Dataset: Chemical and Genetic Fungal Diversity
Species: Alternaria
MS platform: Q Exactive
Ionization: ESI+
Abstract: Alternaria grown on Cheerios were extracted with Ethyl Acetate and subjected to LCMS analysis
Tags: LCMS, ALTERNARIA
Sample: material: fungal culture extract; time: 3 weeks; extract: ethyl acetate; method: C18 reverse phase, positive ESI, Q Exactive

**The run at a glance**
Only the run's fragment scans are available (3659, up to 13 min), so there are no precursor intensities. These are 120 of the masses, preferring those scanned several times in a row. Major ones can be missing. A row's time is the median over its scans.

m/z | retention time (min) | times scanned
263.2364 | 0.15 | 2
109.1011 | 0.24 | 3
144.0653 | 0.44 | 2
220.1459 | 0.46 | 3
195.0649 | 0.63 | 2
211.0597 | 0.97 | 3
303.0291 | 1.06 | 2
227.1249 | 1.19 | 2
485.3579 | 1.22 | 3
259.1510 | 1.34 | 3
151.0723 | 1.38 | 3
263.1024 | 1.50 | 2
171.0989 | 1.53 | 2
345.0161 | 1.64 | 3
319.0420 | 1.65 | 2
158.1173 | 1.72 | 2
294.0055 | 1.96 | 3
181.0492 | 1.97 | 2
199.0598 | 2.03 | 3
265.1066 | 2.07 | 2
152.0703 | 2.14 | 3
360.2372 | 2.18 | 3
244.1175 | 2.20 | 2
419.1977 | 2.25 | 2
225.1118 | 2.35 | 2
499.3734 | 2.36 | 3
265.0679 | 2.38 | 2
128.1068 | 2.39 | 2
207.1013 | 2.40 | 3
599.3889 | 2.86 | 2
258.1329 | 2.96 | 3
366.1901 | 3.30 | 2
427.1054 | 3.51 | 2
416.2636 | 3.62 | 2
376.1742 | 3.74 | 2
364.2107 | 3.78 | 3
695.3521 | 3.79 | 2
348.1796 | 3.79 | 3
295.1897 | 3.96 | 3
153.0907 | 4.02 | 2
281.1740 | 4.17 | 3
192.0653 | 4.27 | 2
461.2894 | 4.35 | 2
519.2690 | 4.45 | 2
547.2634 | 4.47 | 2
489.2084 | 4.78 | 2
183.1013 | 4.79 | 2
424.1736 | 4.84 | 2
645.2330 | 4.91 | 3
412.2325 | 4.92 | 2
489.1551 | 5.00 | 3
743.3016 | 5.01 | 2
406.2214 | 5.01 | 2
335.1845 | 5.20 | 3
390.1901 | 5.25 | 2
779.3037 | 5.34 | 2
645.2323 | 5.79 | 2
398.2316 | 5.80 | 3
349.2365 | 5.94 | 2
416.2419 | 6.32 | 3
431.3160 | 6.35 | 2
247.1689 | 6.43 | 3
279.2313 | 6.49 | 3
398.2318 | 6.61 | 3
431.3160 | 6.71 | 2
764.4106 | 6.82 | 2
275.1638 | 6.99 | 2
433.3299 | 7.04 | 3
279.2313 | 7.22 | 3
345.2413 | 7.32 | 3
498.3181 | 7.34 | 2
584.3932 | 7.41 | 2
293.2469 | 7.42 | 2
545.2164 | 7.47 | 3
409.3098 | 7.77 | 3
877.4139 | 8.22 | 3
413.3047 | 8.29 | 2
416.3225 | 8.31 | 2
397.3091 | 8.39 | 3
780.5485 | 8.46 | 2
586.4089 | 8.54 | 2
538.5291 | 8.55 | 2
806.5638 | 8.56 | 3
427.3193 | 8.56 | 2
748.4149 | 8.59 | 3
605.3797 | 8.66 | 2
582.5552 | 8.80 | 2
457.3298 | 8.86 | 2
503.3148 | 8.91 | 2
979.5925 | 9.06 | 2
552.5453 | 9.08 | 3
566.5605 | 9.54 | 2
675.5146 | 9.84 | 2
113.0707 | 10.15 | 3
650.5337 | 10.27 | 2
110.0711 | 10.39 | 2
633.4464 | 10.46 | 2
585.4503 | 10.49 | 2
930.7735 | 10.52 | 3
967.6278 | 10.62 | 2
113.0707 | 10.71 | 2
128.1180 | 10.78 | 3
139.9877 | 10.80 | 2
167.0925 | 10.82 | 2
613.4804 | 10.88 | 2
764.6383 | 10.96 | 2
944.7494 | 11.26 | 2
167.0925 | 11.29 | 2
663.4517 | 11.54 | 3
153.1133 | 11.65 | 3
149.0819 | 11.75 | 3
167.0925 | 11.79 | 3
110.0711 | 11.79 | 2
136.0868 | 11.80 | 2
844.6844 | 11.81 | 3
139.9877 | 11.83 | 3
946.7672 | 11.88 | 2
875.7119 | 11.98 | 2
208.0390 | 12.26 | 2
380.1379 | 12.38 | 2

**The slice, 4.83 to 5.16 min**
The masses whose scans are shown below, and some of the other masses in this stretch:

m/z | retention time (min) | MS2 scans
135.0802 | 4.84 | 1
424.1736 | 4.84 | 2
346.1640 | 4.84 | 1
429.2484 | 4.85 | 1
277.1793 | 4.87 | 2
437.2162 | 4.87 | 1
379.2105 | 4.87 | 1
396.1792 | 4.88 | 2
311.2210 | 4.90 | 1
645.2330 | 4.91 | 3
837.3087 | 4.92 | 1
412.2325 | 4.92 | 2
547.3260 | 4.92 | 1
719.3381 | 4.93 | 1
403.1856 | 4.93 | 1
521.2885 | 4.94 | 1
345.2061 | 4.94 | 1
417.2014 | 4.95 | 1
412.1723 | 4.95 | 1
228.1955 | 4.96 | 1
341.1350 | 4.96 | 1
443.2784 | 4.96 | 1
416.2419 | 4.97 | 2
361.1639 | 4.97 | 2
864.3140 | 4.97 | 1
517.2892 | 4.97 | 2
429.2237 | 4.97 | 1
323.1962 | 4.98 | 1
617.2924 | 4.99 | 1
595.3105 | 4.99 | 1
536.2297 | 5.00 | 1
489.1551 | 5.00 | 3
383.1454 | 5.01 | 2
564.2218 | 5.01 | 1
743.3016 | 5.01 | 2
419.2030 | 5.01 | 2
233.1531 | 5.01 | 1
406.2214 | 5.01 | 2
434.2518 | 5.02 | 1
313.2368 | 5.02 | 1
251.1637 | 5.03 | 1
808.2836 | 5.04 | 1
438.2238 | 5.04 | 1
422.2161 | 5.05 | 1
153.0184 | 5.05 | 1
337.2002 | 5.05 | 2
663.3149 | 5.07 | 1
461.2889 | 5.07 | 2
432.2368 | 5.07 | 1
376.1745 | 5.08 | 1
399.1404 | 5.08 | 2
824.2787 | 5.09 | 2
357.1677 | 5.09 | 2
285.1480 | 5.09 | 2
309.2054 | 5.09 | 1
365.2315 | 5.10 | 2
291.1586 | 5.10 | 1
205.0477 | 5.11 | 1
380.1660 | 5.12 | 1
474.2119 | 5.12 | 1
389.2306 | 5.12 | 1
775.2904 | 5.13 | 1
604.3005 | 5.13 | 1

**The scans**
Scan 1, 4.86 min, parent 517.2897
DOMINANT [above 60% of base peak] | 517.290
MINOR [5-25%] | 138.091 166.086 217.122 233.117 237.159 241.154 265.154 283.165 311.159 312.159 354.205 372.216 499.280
C28H41N2O7+; most likely C28H40N2O7 as [M+H]+. No structure assigned. Confidence 0.78.
Fragment ions: 138.091 C8H12NO+; 166.086 C9H12NO2+; 217.122 C14H17O2+; 233.117 C14H17O3+; 237.159 C13H21N2O2+; 241.154 C12H21N2O3+; 265.154 C14H21N2O3+; 283.165 C14H23N2O4+; 311.159 C15H23N2O5+; 312.159 C19H22NO3+; 354.205 C22H28NO3+; 372.216 C22H30NO4+; 499.280 C28H39N2O6+ (H2O lost); 517.290 C28H41N2O7+ precursor

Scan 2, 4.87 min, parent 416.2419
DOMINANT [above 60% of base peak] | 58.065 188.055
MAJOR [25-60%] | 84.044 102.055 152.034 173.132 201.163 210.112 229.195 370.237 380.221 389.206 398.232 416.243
C24H34NO5+; most likely C24H33NO5 as [M+H]+. No structure assigned. Confidence 0.95.
Fragment ions: 58.065 C3H8N+; 84.044 C4H6NO+; 102.055 C4H8NO2+; 152.034 C7H6NO3+; 173.132 C13H17+; 188.055 C7H10NO5+; 201.163 C15H21+; 210.112 C11H16NO3+; 229.195 C17H25+; 370.237 C23H32NO3+ (CH2O2 lost); 380.221 C24H30NO3+ (2 H2O lost); 398.232 C24H32NO4+ (H2O lost); 416.243 C24H34NO5+ precursor

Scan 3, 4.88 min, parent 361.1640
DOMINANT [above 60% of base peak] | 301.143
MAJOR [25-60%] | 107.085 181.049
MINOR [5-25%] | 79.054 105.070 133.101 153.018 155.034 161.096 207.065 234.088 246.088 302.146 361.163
The ion is C20H25O6+. Confidence 0.99.
Fragment ions: 79.054 C6H7+; 105.070 C8H9+; 107.085 C8H11+; 153.018 C7H5O4+; 155.034 C7H7O4+; 161.096 C11H13O+; 181.049 C9H9O4+; 207.065 C11H11O4+; 234.088 C13H14O4+•; 246.088 C14H14O4+•; 301.143 C18H21O4+ (C2H4O2 lost); 361.163 C20H25O6+ precursor

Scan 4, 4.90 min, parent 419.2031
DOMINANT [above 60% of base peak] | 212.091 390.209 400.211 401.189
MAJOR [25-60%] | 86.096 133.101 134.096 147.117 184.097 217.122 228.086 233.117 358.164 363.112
Small ions: 147.117 C11H15+, 134.096 C9H12N+, 86.096 C5H12N+. Often a marker: 86.096 (leucine or isoleucine immonium); isomers are possible.

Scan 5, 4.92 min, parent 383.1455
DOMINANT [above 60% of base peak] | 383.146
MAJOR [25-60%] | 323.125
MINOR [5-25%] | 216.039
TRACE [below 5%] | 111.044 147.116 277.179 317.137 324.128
C20H24NaO6+; most likely C20H24O6 as [M+Na]+. No structure assigned. Confidence 0.93.
Fragment ions: 111.044 C6H7O2+; 216.039 C10H9NaO4+•; 323.125 C18H20NaO4+ (C2H4O2 lost); 383.146 C20H24NaO6+ precursor

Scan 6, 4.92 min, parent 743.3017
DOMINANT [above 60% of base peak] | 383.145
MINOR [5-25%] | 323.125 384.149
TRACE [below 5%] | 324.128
Appears at about the same time as scan 5, and together they fit one molecule, C20H24O6, as [M+Na]+ there and [2M+Na]+ here. So this ion is probably C40H48NaO12+.
Fragment ions: 323.125 C18H20NaO4+; 383.145 C20H24NaO6+

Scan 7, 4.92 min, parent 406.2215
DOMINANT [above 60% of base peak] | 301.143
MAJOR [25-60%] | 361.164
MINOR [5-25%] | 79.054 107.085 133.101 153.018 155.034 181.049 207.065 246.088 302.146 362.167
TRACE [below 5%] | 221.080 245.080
Ion formula probably C22H32NO6+. Confidence 0.79.
Fragment ions: 79.054 C6H7+; 107.085 C8H11+; 153.018 C7H5O4+; 155.034 C7H7O4+; 181.049 C9H9O4+; 207.065 C11H11O4+; 301.143 C18H21O4+; 361.164 C20H25O6+ (C2H7N lost)

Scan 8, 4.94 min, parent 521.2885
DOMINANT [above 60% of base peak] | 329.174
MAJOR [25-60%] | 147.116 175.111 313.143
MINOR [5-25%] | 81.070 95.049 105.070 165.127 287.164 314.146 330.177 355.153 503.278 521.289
Ion formula probably C32H41O6+. Confidence 0.79.
Fragment ions: 81.070 C6H9+; 95.049 C6H7O+; 105.070 C8H9+; 147.116 C11H15+; 165.127 C11H17O+; 175.111 C12H15O+; 287.164 C18H23O3+; 313.143 C19H21O4+; 329.174 C20H25O4+; 355.153 C21H23O5+; 503.278 C32H39O5+ (H2O lost); 521.289 C32H41O6+ precursor

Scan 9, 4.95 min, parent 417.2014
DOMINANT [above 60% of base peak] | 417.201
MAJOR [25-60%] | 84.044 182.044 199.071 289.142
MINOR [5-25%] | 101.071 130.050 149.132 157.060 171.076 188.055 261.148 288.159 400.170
Ion formula probably C22H29N2O6+. Confidence 0.83.
Fragment ions: 84.044 C4H6NO+; 101.071 C4H9N2O+; 130.050 C5H8NO3+; 149.132 C11H17+; 157.060 C6H9N2O3+; 171.076 C7H11N2O3+; 182.044 C8H8NO4+; 188.055 C7H10NO5+; 199.071 C8H11N2O4+; 261.148 C16H21O3+; 288.159 C17H22NO3+; 289.142 C17H21O4+; 417.201 C22H29N2O6+ precursor

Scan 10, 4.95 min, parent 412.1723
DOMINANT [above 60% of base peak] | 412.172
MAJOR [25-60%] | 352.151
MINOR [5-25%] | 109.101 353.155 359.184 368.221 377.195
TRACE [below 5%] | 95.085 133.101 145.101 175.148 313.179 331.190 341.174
C21H27NNaO6+; most likely C21H27NO6 as [M+Na]+. No structure assigned. This ion alone may not settle the call. Confidence 0.83.
Fragment ions: 95.085 C7H11+; 109.101 C8H13+; 145.101 C11H13+; 175.148 C13H19+; 313.179 C20H25O3+ (CH2NNaO3 lost); 331.190 C20H27O4+ (CNNaO2 lost); 341.174 C21H25O4+ (H2NNaO2 lost); 352.151 C19H23NNaO4+ (C2H4O2 lost); 359.184 C21H27O5+ (NNaO lost); 412.172 C21H27NNaO6+ precursor

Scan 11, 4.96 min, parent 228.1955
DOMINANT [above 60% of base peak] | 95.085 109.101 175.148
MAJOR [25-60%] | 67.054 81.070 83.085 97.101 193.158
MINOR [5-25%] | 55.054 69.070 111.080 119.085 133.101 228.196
The ion is C13H26NO2+. Confidence 1.00. Class: Fatty Acyls.
Fragment ions: 55.054 C4H7+; 67.054 C5H7+; 69.070 C5H9+; 81.070 C6H9+; 83.085 C6H11+; 95.085 C7H11+; 97.101 C7H13+; 109.101 C8H13+; 111.080 C7H11O+; 119.085 C9H11+; 175.148 C13H19+ (2 H2O + NH3 lost); 193.158 C13H21O+ (H2O + NH3 lost); 228.196 C13H26NO2+ precursor

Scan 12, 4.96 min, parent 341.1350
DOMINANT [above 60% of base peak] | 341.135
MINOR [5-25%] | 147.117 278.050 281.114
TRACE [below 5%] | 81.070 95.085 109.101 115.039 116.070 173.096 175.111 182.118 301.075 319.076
C18H22NaO5+; most likely C18H22O5 as [M+Na]+. No structure assigned. Confidence 0.85.
Fragment ions: 81.070 C6H9+; 95.085 C7H11+; 109.101 C8H13+; 115.039 C5H7O3+; 147.117 C11H15+; 173.096 C12H13O+; 175.111 C12H15O+; 281.114 C16H18NaO3+ (C2H4O2 lost); 341.135 C18H22NaO5+ precursor
Chance of each structure for C18H22O5 [M+Na]+: Zearalenone, CC1CCCC(=O)CCCC=Cc2cc(O)cc(O)c2C(=O)O1: 0.13; other: 0.87

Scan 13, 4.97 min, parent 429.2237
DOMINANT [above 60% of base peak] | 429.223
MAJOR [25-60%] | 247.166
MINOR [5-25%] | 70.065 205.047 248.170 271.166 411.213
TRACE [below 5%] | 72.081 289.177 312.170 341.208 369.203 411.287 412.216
C23H34NaO6+; most likely C23H34O6 as [M+Na]+. No structure assigned. Confidence 0.87.
Fragment ions: 205.047 C9H10NaO4+; 247.166 C14H24NaO2+; 271.166 C16H24NaO2+; 289.177 C16H26NaO3+; 411.213 C23H32NaO5+ (H2O lost); 429.223 C23H34NaO6+ precursor

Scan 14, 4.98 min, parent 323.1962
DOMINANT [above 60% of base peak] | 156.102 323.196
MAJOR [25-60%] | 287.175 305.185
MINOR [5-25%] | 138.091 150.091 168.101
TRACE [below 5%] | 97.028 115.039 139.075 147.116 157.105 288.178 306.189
Ion formula probably C17H27N2O4+. Confidence 0.82.
Fragment ions: 97.028 C5H5O2+; 138.091 C8H12NO+; 150.091 C9H12NO+; 156.102 C8H14NO2+; 168.101 C9H14NO2+; 287.175 C17H23N2O2+ (2 H2O lost); 305.185 C17H25N2O3+ (H2O lost); 323.196 C17H27N2O4+ precursor

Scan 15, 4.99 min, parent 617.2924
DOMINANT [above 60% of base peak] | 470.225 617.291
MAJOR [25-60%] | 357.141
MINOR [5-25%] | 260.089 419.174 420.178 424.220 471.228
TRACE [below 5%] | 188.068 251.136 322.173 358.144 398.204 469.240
Ion formula probably C32H42N4NaO7+. Confidence 0.82.
Fragment ions: 251.136 C11H20N2NaO3+; 260.089 C12H15NNaO4+; 322.173 C14H25N3NaO4+; 357.141 C17H22N2NaO5+; 398.204 C20H29N3NaO4+; 424.220 C22H31N3NaO4+; 469.240 C23H34N4NaO5+; 470.225 C23H33N3NaO6+; 617.291 C32H42N4NaO7+ precursor

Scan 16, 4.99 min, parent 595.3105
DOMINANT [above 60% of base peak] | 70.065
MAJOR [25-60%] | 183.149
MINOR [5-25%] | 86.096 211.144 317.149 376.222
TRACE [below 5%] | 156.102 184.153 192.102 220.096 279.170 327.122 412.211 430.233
Ion formula probably C32H43N4O7+. This ion alone may not settle the call. Confidence 0.81.
Fragment ions: 70.065 C4H8N+; 86.096 C5H12N+; 156.102 C8H14NO2+; 183.149 C10H19N2O+; 211.144 C11H19N2O2+; 317.149 C17H21N2O4+; 376.222 C20H30N3O4+; 412.211 C24H30NO5+

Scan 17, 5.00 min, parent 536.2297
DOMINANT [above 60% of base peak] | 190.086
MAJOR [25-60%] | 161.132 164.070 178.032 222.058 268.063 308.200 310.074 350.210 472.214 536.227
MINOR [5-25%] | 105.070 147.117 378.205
Ion formula probably C27H38NO8S+. Confidence 0.77.
Fragment ions: 105.070 C8H9+; 147.117 C11H15+; 161.132 C12H17+; 164.070 C9H10NO2+; 178.032 C9H8NOS+; 190.086 C11H12NO2+; 222.058 C11H12NO2S+; 268.063 C12H14NO4S+; 308.200 C21H26NO+; 310.074 C14H16NO5S+; 350.210 C23H28NO2+; 378.205 C24H28NO3+; 472.214 C26H34NO5S+ (CH2O2 + H2O lost); 536.227 C27H38NO8S+ precursor

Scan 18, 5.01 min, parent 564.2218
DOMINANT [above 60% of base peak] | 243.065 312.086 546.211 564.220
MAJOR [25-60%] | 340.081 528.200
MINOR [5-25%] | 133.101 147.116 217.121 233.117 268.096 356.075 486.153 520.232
The ion is C31H34NO9+. Confidence 0.93.
Fragment ions: 147.116 C11H15+; 217.121 C14H17O2+; 233.117 C14H17O3+; 243.065 C14H11O4+; 268.096 C16H14NO3+; 312.086 C17H14NO5+; 340.081 C18H14NO6+; 356.075 C18H14NO7+; 486.153 C28H24NO7+; 520.232 C30H34NO7+ (CO2 lost); 528.200 C31H30NO7+ (2 H2O lost); 546.211 C31H32NO8+ (H2O lost); 564.220 C31H34NO9+ precursor

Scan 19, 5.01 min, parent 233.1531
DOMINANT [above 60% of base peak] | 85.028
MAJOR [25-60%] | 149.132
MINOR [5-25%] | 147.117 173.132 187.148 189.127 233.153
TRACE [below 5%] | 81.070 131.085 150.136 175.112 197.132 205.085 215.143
The ion is C15H21O2+. Confidence 1.00.
Fragment ions: 81.070 C6H9+; 85.028 C4H5O2+; 147.117 C11H15+ (C4H6O2 lost); 149.132 C11H17+ (C4H4O2 lost); 173.132 C13H17+ (C2H4O2 lost); 187.148 C14H19+ (CH2O2 lost); 189.127 C13H17O+ (C2H4O lost); 197.132 C15H17+ (2 H2O lost); 215.143 C15H19O+ (H2O lost); 233.153 C15H21O2+ precursor

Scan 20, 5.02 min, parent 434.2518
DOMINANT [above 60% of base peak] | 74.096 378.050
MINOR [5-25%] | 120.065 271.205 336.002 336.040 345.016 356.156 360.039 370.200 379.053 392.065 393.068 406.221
Ion formula probably C24H36NO6+. This scan alone may not settle the call.

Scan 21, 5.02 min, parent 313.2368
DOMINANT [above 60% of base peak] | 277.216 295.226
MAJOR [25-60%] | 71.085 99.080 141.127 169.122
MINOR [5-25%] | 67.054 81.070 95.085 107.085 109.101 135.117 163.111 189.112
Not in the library, but it fragments like FA 18:2;O offset by +15.9949 = +O. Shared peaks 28, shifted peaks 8. Formula C18H32O4, [M+H]+. Suggests an extra oxygen (hydroxylated or oxidized form). Treat the relationship as a lead only.
Fragment ions: 67.054 C5H7+; 71.085 C5H11+; 81.070 C6H9+; 95.085 C7H11+; 99.080 C6H11O+; 107.085 C8H11+; 109.101 C8H13+; 135.117 C10H15+; 163.111 C11H15O+; 169.122 C10H17O2+; 277.216 C18H29O2+ (2 H2O lost); 295.226 C18H31O3+ (H2O lost)

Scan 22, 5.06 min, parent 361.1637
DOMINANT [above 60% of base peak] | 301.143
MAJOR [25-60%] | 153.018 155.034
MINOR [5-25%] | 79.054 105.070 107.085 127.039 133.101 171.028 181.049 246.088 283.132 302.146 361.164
Elutes with scan 5, and the two masses fit one molecule, C20H24O6, as [M+Na]+ there and [M+H]+ here. That would make the ion C20H25O6+.
Fragment ions: 79.054 C6H7+; 105.070 C8H9+; 107.085 C8H11+; 127.039 C6H7O3+; 153.018 C7H5O4+; 155.034 C7H7O4+; 171.028 C7H7O5+; 181.049 C9H9O4+; 246.088 C14H14O4+•; 283.132 C18H19O3+ (C2H6O3 lost); 301.143 C18H21O4+ (C2H4O2 lost); 361.164 C20H25O6+ precursor

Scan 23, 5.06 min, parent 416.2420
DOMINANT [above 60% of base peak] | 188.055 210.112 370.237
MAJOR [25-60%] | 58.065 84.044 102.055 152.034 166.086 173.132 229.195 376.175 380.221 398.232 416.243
C24H34NO5+; most likely C24H33NO5 as [M+H]+. No structure assigned. Confidence 0.98.
Fragment ions: 58.065 C3H8N+; 84.044 C4H6NO+; 102.055 C4H8NO2+; 152.034 C7H6NO3+; 166.086 C9H12NO2+; 173.132 C13H17+; 188.055 C7H10NO5+; 210.112 C11H16NO3+; 229.195 C17H25+; 370.237 C23H32NO3+ (CH2O2 lost); 380.221 C24H30NO3+ (2 H2O lost); 398.232 C24H32NO4+ (H2O lost); 416.243 C24H34NO5+ precursor

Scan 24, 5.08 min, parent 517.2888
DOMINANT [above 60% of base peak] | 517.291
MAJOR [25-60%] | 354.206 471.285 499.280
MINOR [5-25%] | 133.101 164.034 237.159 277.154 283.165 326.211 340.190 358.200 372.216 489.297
Mass differences fit CH2O2 to 471.285. Formula candidates: C28H41N2O7+ 0.88. If right, neutral C28H40N2O7, [M+H]+. If C28H41N2O7+: fragment formulas: 499.280 C28H39N2O6+, 471.285 C27H39N2O5+, 372.216 C22H30NO4+, 358.200 C21H28NO4+, 354.206 C22H28NO3+, 340.190 C21H26NO3+, 326.211 C21H28NO2+, 283.165 C14H23N2O4+, 277.154 C15H21N2O3+, 237.159 C13H21N2O2+, 164.034 C8H6NO3+.

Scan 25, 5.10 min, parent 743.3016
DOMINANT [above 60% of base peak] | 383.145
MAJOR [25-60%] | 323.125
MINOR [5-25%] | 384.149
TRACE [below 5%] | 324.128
Comes out with scan 5, and together they fit one molecule, C20H24O6, as [M+Na]+ there and [2M+Na]+ here. That would make the ion C40H48NaO12+.
Fragment ions: 323.125 C18H20NaO4+; 383.145 C20H24NaO6+

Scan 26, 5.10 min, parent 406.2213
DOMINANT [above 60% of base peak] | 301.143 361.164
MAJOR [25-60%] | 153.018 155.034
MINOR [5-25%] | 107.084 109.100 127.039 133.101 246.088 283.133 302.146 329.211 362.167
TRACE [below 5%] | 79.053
Ion formula probably C22H32NO6+. Confidence 0.79.
Fragment ions: 127.039 C6H7O3+; 153.018 C7H5O4+; 155.034 C7H7O4+; 301.143 C18H21O4+; 329.211 C21H29O3+ (CH3NO3 lost); 361.164 C20H25O6+ (C2H7N lost)

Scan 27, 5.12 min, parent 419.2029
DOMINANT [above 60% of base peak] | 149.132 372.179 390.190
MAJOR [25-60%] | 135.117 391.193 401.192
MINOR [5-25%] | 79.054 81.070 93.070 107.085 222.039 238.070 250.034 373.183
The ion is C21H32NaO7+. This scan alone may not settle the call.

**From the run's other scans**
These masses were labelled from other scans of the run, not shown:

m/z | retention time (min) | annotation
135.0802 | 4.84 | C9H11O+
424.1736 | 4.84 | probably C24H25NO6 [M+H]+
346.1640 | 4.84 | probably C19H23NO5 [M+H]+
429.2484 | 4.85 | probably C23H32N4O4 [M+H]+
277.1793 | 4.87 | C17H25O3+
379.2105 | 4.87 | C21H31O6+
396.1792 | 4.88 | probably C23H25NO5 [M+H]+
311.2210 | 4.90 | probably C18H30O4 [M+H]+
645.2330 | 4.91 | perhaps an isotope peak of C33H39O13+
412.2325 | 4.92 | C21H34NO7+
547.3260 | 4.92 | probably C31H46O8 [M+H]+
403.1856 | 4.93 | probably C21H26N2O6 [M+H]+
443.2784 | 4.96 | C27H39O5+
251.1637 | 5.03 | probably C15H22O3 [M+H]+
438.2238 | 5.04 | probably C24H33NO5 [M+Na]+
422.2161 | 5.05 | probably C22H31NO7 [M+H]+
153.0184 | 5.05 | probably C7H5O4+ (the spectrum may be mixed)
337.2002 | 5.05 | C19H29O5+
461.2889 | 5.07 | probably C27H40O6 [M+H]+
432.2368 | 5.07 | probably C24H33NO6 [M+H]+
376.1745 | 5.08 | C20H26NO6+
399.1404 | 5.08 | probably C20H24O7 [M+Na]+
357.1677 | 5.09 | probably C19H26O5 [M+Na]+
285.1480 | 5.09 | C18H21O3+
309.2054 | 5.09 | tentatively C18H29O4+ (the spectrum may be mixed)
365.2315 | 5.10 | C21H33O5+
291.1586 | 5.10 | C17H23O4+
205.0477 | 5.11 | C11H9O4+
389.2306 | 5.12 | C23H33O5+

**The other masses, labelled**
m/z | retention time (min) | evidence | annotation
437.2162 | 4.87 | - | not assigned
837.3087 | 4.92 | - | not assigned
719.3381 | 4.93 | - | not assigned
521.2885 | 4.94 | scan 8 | tentatively C32H41O6+
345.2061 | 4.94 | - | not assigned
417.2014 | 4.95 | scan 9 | tentatively C22H29N2O6+
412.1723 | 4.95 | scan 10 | probably C21H27NO6 [M+Na]+
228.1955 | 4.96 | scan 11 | C13H26NO2+
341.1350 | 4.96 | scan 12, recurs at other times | probably C18H22O5 [M+Na]+ (perhaps background, or a peak's tail)
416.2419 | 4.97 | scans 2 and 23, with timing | probably [M+H]+ of the molecule that gives 438.2238 (C24H33NO5)
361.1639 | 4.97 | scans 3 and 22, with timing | probably [M+H]+ of the molecule that gives 383.1454 (C20H24O6)
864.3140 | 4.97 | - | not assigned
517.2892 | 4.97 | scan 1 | probably C28H40N2O7 [M+H]+
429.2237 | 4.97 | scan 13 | probably C23H34O6 [M+Na]+
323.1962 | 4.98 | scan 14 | tentatively C17H27N2O4+
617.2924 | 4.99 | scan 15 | tentatively C32H42N4NaO7+
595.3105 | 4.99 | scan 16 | tentatively C32H43N4O7+
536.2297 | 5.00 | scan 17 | tentatively C27H38NO8S+
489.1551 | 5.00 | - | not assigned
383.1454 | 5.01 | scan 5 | probably C20H24O6 [M+Na]+
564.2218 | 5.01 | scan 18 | C31H34NO9+
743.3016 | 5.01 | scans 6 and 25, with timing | probably [2M+Na]+ of the molecule that gives 383.1454 (C20H24O6)
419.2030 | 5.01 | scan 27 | probably C21H32NaO7+
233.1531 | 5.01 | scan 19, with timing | probably [M+H-H2O]+ of the molecule that gives 251.1637 (C15H22O3)
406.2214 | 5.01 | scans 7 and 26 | tentatively C22H32NO6+
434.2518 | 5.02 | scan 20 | tentatively C24H36NO6+
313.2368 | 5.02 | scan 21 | probably C18H32O4 [M+H]+
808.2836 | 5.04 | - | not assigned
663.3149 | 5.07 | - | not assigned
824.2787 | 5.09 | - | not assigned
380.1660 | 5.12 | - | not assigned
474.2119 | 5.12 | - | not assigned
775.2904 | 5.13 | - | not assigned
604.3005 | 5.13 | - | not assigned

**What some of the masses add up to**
- At 5.01 min, 3 masses probably come from one molecule, C20H24O6: 383.1454 [M+Na]+, 361.1639 [M+H]+ and 743.3016 [2M+Na]+.
- At 5.03 min, 2 masses probably come from one molecule, C15H22O3: 251.1637 [M+H]+ and 233.1531 [M+H-H2O]+.
- At 5.04 min, 2 masses probably come from one molecule, C24H33NO5: 438.2238 [M+Na]+ and 416.2419 [M+H]+.